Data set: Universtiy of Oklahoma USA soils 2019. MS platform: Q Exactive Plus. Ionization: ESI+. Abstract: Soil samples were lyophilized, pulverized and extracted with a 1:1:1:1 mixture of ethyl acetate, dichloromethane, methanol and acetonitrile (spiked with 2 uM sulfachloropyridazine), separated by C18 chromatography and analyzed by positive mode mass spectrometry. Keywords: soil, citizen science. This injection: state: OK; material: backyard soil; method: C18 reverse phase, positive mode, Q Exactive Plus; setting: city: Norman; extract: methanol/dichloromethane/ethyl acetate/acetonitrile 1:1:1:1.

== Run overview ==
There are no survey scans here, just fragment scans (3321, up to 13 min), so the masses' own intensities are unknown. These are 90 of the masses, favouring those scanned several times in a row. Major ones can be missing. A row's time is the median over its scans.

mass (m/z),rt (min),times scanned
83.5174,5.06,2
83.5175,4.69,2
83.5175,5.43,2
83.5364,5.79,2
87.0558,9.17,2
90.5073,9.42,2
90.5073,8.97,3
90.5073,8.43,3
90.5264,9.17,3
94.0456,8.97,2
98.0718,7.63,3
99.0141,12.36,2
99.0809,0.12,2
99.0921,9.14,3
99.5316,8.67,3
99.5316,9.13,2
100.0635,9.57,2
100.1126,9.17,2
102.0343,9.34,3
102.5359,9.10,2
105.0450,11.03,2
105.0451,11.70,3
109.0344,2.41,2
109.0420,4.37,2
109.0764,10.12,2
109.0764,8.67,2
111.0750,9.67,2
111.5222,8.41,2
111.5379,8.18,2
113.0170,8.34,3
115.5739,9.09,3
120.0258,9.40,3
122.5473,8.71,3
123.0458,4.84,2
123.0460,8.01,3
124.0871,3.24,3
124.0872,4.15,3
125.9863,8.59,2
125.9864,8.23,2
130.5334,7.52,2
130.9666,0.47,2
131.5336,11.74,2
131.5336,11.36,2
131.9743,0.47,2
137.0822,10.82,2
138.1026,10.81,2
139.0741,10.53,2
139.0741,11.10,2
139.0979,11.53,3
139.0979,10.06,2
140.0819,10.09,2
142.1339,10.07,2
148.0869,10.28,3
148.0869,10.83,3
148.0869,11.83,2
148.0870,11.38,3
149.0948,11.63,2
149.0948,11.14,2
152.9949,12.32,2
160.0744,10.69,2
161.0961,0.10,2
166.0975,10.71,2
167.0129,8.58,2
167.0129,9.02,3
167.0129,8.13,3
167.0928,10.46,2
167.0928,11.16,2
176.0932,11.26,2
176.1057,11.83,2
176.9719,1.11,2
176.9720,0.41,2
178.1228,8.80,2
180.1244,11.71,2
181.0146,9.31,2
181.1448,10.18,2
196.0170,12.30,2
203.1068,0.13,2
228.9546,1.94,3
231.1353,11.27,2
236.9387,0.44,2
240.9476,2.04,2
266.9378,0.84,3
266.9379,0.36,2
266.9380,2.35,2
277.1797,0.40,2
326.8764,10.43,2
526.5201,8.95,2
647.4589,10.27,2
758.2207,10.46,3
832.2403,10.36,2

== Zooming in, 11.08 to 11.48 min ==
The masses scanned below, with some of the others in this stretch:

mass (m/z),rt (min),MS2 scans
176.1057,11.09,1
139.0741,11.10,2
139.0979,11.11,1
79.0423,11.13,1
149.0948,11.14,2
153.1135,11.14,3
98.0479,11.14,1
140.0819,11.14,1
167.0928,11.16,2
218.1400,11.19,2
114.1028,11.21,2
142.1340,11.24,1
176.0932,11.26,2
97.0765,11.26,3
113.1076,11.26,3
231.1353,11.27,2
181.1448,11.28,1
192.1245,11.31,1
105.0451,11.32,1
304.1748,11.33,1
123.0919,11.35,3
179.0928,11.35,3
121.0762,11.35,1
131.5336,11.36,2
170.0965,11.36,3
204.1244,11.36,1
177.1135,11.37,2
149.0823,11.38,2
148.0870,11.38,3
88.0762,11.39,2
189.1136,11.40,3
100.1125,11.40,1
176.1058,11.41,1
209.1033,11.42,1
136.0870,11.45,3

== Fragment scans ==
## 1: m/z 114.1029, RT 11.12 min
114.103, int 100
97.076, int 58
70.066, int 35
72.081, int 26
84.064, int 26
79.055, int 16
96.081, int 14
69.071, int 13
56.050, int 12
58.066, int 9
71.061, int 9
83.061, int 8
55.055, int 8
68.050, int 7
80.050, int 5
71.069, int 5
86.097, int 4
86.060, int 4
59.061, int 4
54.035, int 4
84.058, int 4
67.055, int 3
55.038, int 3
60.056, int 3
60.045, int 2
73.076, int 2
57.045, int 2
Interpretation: Ion formula C5H12N3+; adduct and structure open. Confidence 0.99.
Peaks: 54.035: C3H4N+ loss of C2H8N2 | 55.055: C4H7+ loss of CH5N3 | 56.050: C3H6N+ loss of C2H6N2 | 58.066: C3H8N+ loss of C2H4N2 | 59.061: C2H7N2+ loss of C3H5N | 68.050: C4H6N+ loss of CH6N2 | 70.066: C4H8N+ loss of CH4N2 | 71.061: C3H7N2+ loss of C2H5N | 72.081: C4H10N+ loss of CH2N2 | 83.061: C4H7N2+ loss of CH5N | 97.076: C5H9N2+ loss of NH3 | 114.103: C5H12N3+ precursor

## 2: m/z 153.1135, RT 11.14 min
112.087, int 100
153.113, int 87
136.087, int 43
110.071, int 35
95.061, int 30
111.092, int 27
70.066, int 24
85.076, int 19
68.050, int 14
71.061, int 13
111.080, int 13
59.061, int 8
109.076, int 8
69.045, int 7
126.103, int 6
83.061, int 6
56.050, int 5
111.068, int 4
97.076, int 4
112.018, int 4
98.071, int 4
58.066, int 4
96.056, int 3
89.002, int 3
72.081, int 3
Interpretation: Ion formula C7H13N4+; adduct and structure open. Confidence 1.00.
Peaks: 56.050: C3H6N+ loss of C4H7N3 | 59.061: C2H7N2+ loss of C5H6N2 | 68.050: C4H6N+ loss of C3H7N3 | 69.045: C3H5N2+ loss of C4H8N2 | 70.066: C4H8N+ loss of C3H5N3 | 71.061: C3H7N2+ loss of C4H6N2 | 83.061: C4H7N2+ loss of C3H6N2 | 85.076: C4H9N2+ loss of C3H4N2 | 95.061: C5H7N2+ loss of C2H6N2 | 97.076: C5H9N2+ loss of C2H4N2 | 109.076: C6H9N2+ loss of CH4N2 | 110.071: C5H8N3+ loss of C2H5N | 111.068: C4H7N4+ loss of C3H6 | 111.092: C6H11N2+ loss of CH2N2 | 112.087: C5H10N3+ loss of C2H3N | 126.103: C6H12N3+ loss of HCN | 136.087: C7H10N3+ loss of NH3 | 153.113: C7H13N4+ precursor

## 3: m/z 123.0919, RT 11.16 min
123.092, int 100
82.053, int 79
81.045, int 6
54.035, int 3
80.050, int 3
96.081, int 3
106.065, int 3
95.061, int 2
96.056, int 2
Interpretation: Ion formula C7H11N2+; adduct and structure open. Confidence 1.00.
Peaks: 54.035: C3H4N+ loss of C4H7N | 81.045: C4H5N2+ loss of C3H6 | 123.092: C7H11N2+ precursor

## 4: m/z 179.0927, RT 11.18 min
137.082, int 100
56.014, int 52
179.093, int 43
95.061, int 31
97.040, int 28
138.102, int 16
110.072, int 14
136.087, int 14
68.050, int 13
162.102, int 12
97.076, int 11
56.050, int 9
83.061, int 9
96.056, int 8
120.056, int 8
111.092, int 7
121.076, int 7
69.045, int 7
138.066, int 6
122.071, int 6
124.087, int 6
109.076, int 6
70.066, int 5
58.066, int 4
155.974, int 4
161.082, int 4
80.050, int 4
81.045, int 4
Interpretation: Ion formula C8H11N4O+; adduct and structure open. Confidence 0.98.
Peaks: 56.014: C2H2NO+ | 56.050: C3H6N+ | 58.066: C3H8N+ | 68.050: C4H6N+ | 69.045: C3H5N2+ | 70.066: C4H8N+ | 80.050: C5H6N+ loss of C3H5N3O | 83.061: C4H7N2+ loss of C4H4N2O | 95.061: C5H7N2+ loss of C3H4N2O | 96.056: C4H6N3+ loss of C4H5NO | 97.040: C4H5N2O+ loss of C4H6N2 | 97.076: C5H9N2+ loss of C3H2N2O | 109.076: C6H9N2+ loss of C2H2N2O | 110.072: C5H8N3+ loss of C3H3NO | 111.092: C6H11N2+ loss of C2N2O | 120.056: C6H6N3+ loss of C2H5NO | 121.076: C7H9N2+ loss of CH2N2O | 122.071: C6H8N3+ loss of C2H3NO | 124.087: C6H10N3+ loss of C2HNO | 136.087: C7H10N3+ loss of HNCO | 137.082: C6H9N4+ loss of C2H2O | 138.066: C6H8N3O+ loss of C2H3N | 161.082: C8H9N4+ loss of H2O | 179.093: C8H11N4O+ precursor

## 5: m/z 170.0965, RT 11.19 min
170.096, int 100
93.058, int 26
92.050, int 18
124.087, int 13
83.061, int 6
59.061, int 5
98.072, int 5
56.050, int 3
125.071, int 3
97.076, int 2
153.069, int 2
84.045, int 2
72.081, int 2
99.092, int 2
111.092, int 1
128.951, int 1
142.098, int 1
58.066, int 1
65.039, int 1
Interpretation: Ion formula C12H12N+; adduct and structure open. Confidence 1.00. Class: Benzene and substituted derivatives.
Peaks: 56.050: C3H6N+ | 92.050: C6H6N+ loss of C6H6 | 93.058: C6H7N+• | 153.069: C12H9+ loss of NH3 | 170.096: C12H12N+ precursor

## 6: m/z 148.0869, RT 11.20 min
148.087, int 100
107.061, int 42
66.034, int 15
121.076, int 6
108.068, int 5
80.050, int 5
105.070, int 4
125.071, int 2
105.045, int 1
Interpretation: Ion formula C8H10N3+; adduct and structure open. Confidence 1.00.
Peaks: 66.034: C4H4N+ loss of C4H6N2 | 80.050: C5H6N+ loss of C3H4N2 | 107.061: C6H7N2+ loss of C2H3N | 108.068: C6H8N2+• | 121.076: C7H9N2+ loss of HCN | 148.087: C8H10N3+ precursor

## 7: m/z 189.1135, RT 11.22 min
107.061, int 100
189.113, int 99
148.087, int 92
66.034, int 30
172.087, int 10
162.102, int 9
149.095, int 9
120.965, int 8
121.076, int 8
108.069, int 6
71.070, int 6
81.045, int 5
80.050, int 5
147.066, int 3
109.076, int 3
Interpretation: Ion formula C10H13N4+; adduct and structure open. Confidence 0.99.
Peaks: 66.034: C4H4N+ | 80.050: C5H6N+ | 81.045: C4H5N2+ | 107.061: C6H7N2+ loss of C4H6N2 | 121.076: C7H9N2+ loss of C3H4N2 | 148.087: C8H10N3+ loss of C2H3N | 162.102: C9H12N3+ loss of HCN | 172.087: C10H10N3+ loss of NH3 | 189.113: C10H13N4+ precursor

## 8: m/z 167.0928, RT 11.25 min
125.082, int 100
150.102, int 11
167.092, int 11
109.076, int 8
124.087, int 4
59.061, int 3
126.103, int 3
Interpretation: Ion C7H11N4O+, likely [M+H]+ of C7H10N4O; structure open. Confidence 0.91.
Structure candidates for C7H10N4O [M+H]+, most likely first: CC(=O)Nc1nc(C)nc(C)n1 (in silico) 9% | CC(=O)Nc1nnc(C)c(C)n1 (in silico) 5% | N-(4-amino-2-methylpyrimidin-5-yl)acetamide, CC(=O)Nc1cnc(C)nc1N 4% | something else 82%
Peaks: 109.076: C6H9N2+ loss of CH2N2O | 124.087: C6H10N3+ loss of HNCO | 125.082: C5H9N4+ loss of C2H2O | 167.092: C7H11N4O+ precursor

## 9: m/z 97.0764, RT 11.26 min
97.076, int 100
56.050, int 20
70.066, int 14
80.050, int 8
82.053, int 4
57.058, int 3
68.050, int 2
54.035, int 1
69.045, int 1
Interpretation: Ion formula C5H9N2+; adduct and structure open. Confidence 1.00.
Peaks: 54.035: C3H4N+ loss of C2H5N | 56.050: C3H6N+ loss of C2H3N | 68.050: C4H6N+ loss of CH3N | 69.045: C3H5N2+ loss of C2H4 | 70.066: C4H8N+ loss of HCN | 80.050: C5H6N+ loss of NH3 | 97.076: C5H9N2+ precursor

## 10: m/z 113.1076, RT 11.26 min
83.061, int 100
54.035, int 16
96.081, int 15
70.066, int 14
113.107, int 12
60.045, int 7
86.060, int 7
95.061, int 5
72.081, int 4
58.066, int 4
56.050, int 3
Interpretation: Ion C6H13N2+, likely [M+H]+ of C6H12N2; structure open. Confidence 0.96.
Peaks: 54.035: C3H4N+ loss of C3H9N | 70.066: C4H8N+ loss of C2H5N | 83.061: C4H7N2+ loss of C2H6 | 96.081: C6H10N+ loss of NH3 | 113.107: C6H13N2+ precursor

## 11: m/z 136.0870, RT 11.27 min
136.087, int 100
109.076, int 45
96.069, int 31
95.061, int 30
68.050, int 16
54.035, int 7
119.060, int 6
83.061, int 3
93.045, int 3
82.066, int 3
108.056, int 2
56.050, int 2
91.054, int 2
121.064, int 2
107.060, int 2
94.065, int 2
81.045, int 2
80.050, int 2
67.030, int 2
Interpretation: Ion formula C7H10N3+; adduct and structure open. Confidence 1.00.
Peaks: 54.035: C3H4N+ loss of C4H6N2 | 56.050: C3H6N+ loss of C4H4N2 | 68.050: C4H6N+ loss of C3H4N2 | 81.045: C4H5N2+ loss of C3H5N | 82.066: C5H8N+ loss of C2H2N2 | 83.061: C4H7N2+ loss of C3H3N | 93.045: C5H5N2+ loss of C2H5N | 94.065: C6H8N+ loss of CH2N2 | 95.061: C5H7N2+ loss of C2H3N | 107.060: C6H7N2+ loss of CH3N | 108.056: C5H6N3+ loss of C2H4 | 109.076: C6H9N2+ loss of HCN | 119.060: C7H7N2+ loss of NH3 | 136.087: C7H10N3+ precursor

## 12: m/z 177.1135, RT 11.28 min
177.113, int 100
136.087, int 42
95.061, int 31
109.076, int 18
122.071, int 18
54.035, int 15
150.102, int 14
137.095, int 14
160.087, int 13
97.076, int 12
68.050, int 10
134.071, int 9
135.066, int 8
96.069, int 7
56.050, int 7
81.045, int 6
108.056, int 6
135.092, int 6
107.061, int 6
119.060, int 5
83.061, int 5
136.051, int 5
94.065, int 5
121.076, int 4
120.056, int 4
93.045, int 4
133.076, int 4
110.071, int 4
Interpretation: Ion formula C9H13N4+; adduct and structure open. Confidence 1.00.
Peaks: 54.035: C3H4N+ | 56.050: C3H6N+ | 68.050: C4H6N+ | 81.045: C4H5N2+ loss of C5H8N2 | 83.061: C4H7N2+ loss of C5H6N2 | 93.045: C5H5N2+ loss of C4H8N2 | 94.065: C6H8N+ loss of C3H5N3 | 95.061: C5H7N2+ loss of C4H6N2 | 97.076: C5H9N2+ loss of C4H4N2 | 107.061: C6H7N2+ loss of C3H6N2 | 108.056: C5H6N3+ loss of C4H7N | 109.076: C6H9N2+ loss of C3H4N2 | 110.071: C5H8N3+ loss of C4H5N | 119.060: C7H7N2+ loss of C2H6N2 | 120.056: C6H6N3+ loss of C3H7N | 121.076: C7H9N2+ loss of C2H4N2 | 122.071: C6H8N3+ loss of C3H5N | 133.076: C8H9N2+ loss of CH4N2 | 134.071: C7H8N3+ loss of C2H5N | 135.066: C6H7N4+ loss of C3H6 | 135.092: C8H11N2+ loss of CH2N2 | 136.087: C7H10N3+ loss of C2H3N | 137.095: C7H11N3+• | 150.102: C8H12N3+ loss of HCN | 160.087: C9H10N3+ loss of NH3 | 177.113: C9H13N4+ precursor

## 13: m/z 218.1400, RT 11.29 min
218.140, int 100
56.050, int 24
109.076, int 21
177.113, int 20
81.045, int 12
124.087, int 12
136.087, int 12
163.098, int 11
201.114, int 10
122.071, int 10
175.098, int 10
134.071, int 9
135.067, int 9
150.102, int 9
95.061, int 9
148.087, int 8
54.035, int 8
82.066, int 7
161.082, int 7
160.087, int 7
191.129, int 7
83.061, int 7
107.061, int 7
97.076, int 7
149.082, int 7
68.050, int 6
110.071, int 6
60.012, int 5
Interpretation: Ion formula C11H16N5+; adduct and structure open. Confidence 0.99.
Peaks: 54.035: C3H4N+ | 56.050: C3H6N+ | 68.050: C4H6N+ | 81.045: C4H5N2+ | 82.066: C5H8N+ | 83.061: C4H7N2+ | 95.061: C5H7N2+ | 97.076: C5H9N2+ | 107.061: C6H7N2+ | 109.076: C6H9N2+ | 110.071: C5H8N3+ | 122.071: C6H8N3+ loss of C5H8N2 | 124.087: C6H10N3+ loss of C5H6N2 | 134.071: C7H8N3+ loss of C4H8N2 | 135.067: C6H7N4+ loss of C5H9N | 136.087: C7H10N3+ loss of C4H6N2 | 148.087: C8H10N3+ loss of C3H6N2 | 149.082: C7H9N4+ loss of C4H7N | 150.102: C8H12N3+ loss of C3H4N2 | 160.087: C9H10N3+ loss of C2H6N2 | 161.082: C8H9N4+ loss of C3H7N | 163.098: C8H11N4+ loss of C3H5N | 175.098: C9H11N4+ loss of C2H5N | 201.114: C11H13N4+ loss of NH3 | 218.140: C11H16N5+ precursor

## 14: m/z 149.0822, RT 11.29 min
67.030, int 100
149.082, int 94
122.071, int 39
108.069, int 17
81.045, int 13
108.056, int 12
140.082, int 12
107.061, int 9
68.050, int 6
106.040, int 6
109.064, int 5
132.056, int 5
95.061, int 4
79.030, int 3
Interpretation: Ion formula C7H9N4+; adduct and structure open. Confidence 1.00.
Peaks: 67.030: C3H3N2+ loss of C4H6N2 | 68.050: C4H6N+ loss of C3H3N3 | 81.045: C4H5N2+ loss of C3H4N2 | 95.061: C5H7N2+ loss of C2H2N2 | 106.040: C5H4N3+ loss of C2H5N | 107.061: C6H7N2+ loss of CH2N2 | 108.056: C5H6N3+ loss of C2H3N | 108.069: C6H8N2+• | 122.071: C6H8N3+ loss of HCN | 132.056: C7H6N3+ loss of NH3 | 149.082: C7H9N4+ precursor

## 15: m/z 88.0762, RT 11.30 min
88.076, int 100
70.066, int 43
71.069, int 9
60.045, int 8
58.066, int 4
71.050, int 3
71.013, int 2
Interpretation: Ion C4H10NO+, likely [M+H]+ of C4H9NO; structure open. Confidence 0.98.
Structure candidates for C4H9NO [M+H]+, most likely first: 2-(1-Aziridinyl)ethanol, OCCN1CC1 9% | pyrrolidin-3-ol, OC1CCNC1 4% | something else 87%
Peaks: 58.066: C3H8N+ loss of CH2O | 60.045: C2H6NO+ loss of C2H4 | 70.066: C4H8N+ loss of H2O | 71.050: C4H7O+ loss of NH3 | 88.076: C4H10NO+ precursor

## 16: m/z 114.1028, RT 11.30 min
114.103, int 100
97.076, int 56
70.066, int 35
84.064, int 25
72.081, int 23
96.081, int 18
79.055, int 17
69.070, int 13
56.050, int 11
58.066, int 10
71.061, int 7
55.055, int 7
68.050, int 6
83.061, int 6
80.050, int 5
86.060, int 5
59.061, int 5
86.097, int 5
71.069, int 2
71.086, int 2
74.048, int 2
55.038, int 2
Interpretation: Ion formula C5H12N3+; adduct and structure open. Confidence 0.99.
Peaks: 55.055: C4H7+ loss of CH5N3 | 56.050: C3H6N+ loss of C2H6N2 | 58.066: C3H8N+ loss of C2H4N2 | 59.061: C2H7N2+ loss of C3H5N | 68.050: C4H6N+ loss of CH6N2 | 70.066: C4H8N+ loss of CH4N2 | 71.061: C3H7N2+ loss of C2H5N | 72.081: C4H10N+ loss of CH2N2 | 83.061: C4H7N2+ loss of CH5N | 97.076: C5H9N2+ loss of NH3 | 114.103: C5H12N3+ precursor

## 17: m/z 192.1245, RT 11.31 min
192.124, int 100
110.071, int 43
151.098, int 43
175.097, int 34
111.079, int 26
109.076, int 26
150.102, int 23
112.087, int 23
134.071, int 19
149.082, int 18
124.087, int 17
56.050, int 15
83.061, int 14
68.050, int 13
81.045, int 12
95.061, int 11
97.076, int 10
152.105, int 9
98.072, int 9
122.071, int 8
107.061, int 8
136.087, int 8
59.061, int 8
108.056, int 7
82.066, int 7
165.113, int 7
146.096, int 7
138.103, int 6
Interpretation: Ion formula C9H14N5+; adduct and structure open. Confidence 1.00.
Peaks: 56.050: C3H6N+ | 59.061: C2H7N2+ | 68.050: C4H6N+ | 81.045: C4H5N2+ | 82.066: C5H8N+ | 83.061: C4H7N2+ | 95.061: C5H7N2+ loss of C4H7N3 | 97.076: C5H9N2+ loss of C4H5N3 | 98.072: C4H8N3+ loss of C5H6N2 | 107.061: C6H7N2+ loss of C3H7N3 | 108.056: C5H6N3+ loss of C4H8N2 | 109.076: C6H9N2+ loss of C3H5N3 | 110.071: C5H8N3+ loss of C4H6N2 | 112.087: C5H10N3+ loss of C4H4N2 | 122.071: C6H8N3+ loss of C3H6N2 | 124.087: C6H10N3+ loss of C3H4N2 | 134.071: C7H8N3+ loss of C2H6N2 | 136.087: C7H10N3+ loss of C2H4N2 | 138.103: C7H12N3+ loss of C2H2N2 | 149.082: C7H9N4+ loss of C2H5N | 150.102: C8H12N3+ loss of CH2N2 | 151.098: C7H11N4+ loss of C2H3N | 152.105: C7H12N4+• | 165.113: C8H13N4+ loss of HCN | 175.097: C9H11N4+ loss of NH3 | 192.124: C9H14N5+ precursor

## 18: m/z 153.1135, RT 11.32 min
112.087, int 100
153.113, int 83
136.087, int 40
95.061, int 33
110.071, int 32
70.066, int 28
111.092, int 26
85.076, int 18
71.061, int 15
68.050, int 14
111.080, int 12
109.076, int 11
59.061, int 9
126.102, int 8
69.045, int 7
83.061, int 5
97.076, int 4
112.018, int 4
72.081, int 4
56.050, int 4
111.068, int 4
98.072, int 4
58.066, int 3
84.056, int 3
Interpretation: Ion formula C7H13N4+; adduct and structure open. Confidence 1.00.
Peaks: 56.050: C3H6N+ loss of C4H7N3 | 59.061: C2H7N2+ loss of C5H6N2 | 68.050: C4H6N+ loss of C3H7N3 | 69.045: C3H5N2+ loss of C4H8N2 | 70.066: C4H8N+ loss of C3H5N3 | 71.061: C3H7N2+ loss of C4H6N2 | 72.081: C4H10N+ loss of C3H3N3 | 83.061: C4H7N2+ loss of C3H6N2 | 85.076: C4H9N2+ loss of C3H4N2 | 95.061: C5H7N2+ loss of C2H6N2 | 97.076: C5H9N2+ loss of C2H4N2 | 109.076: C6H9N2+ loss of CH4N2 | 110.071: C5H8N3+ loss of C2H5N | 111.092: C6H11N2+ loss of CH2N2 | 112.087: C5H10N3+ loss of C2H3N | 126.102: C6H12N3+ loss of HCN | 136.087: C7H10N3+ loss of NH3 | 153.113: C7H13N4+ precursor

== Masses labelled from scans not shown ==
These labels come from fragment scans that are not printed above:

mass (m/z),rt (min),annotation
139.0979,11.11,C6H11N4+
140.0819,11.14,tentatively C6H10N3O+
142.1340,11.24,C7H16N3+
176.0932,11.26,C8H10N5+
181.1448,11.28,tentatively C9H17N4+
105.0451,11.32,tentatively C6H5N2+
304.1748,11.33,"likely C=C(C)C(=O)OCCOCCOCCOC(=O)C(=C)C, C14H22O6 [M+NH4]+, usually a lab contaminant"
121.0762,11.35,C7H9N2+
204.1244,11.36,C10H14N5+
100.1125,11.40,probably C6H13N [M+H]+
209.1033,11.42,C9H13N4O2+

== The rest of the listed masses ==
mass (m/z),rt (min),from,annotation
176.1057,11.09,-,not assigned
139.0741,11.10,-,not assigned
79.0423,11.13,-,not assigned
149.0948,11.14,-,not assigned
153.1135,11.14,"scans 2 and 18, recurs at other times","C7H13N4+ (perhaps background, or a peak's tail)"
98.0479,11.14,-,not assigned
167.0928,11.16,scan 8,probably C7H10N4O [M+H]+
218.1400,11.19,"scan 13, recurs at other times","C11H16N5+ (perhaps background, or a peak's tail)"
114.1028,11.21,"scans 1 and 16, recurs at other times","C5H12N3+ (perhaps background, or a peak's tail)"
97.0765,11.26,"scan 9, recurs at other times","C5H9N2+ (perhaps background, or a peak's tail)"
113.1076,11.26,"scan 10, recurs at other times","probably C6H12N2 [M+H]+ (perhaps background, or a peak's tail)"
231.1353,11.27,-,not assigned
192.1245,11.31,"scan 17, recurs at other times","C9H14N5+ (perhaps background, or a peak's tail)"
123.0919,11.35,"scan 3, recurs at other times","C7H11N2+ (perhaps background, or a peak's tail)"
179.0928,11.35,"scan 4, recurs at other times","C8H11N4O+ (perhaps background, or a peak's tail)"
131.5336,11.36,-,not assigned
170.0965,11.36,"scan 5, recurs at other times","C12H12N+ (perhaps background, or a peak's tail)"
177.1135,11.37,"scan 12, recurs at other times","C9H13N4+ (perhaps background, or a peak's tail)"
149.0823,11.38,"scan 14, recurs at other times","C7H9N4+ (perhaps background, or a peak's tail)"
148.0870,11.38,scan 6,C8H10N3+
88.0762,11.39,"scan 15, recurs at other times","probably C4H9NO [M+H]+ (perhaps background, or a peak's tail)"
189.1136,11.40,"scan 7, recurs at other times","C10H13N4+ (perhaps background, or a peak's tail)"
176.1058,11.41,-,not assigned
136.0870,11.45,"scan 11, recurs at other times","C7H10N3+ (perhaps background, or a peak's tail)"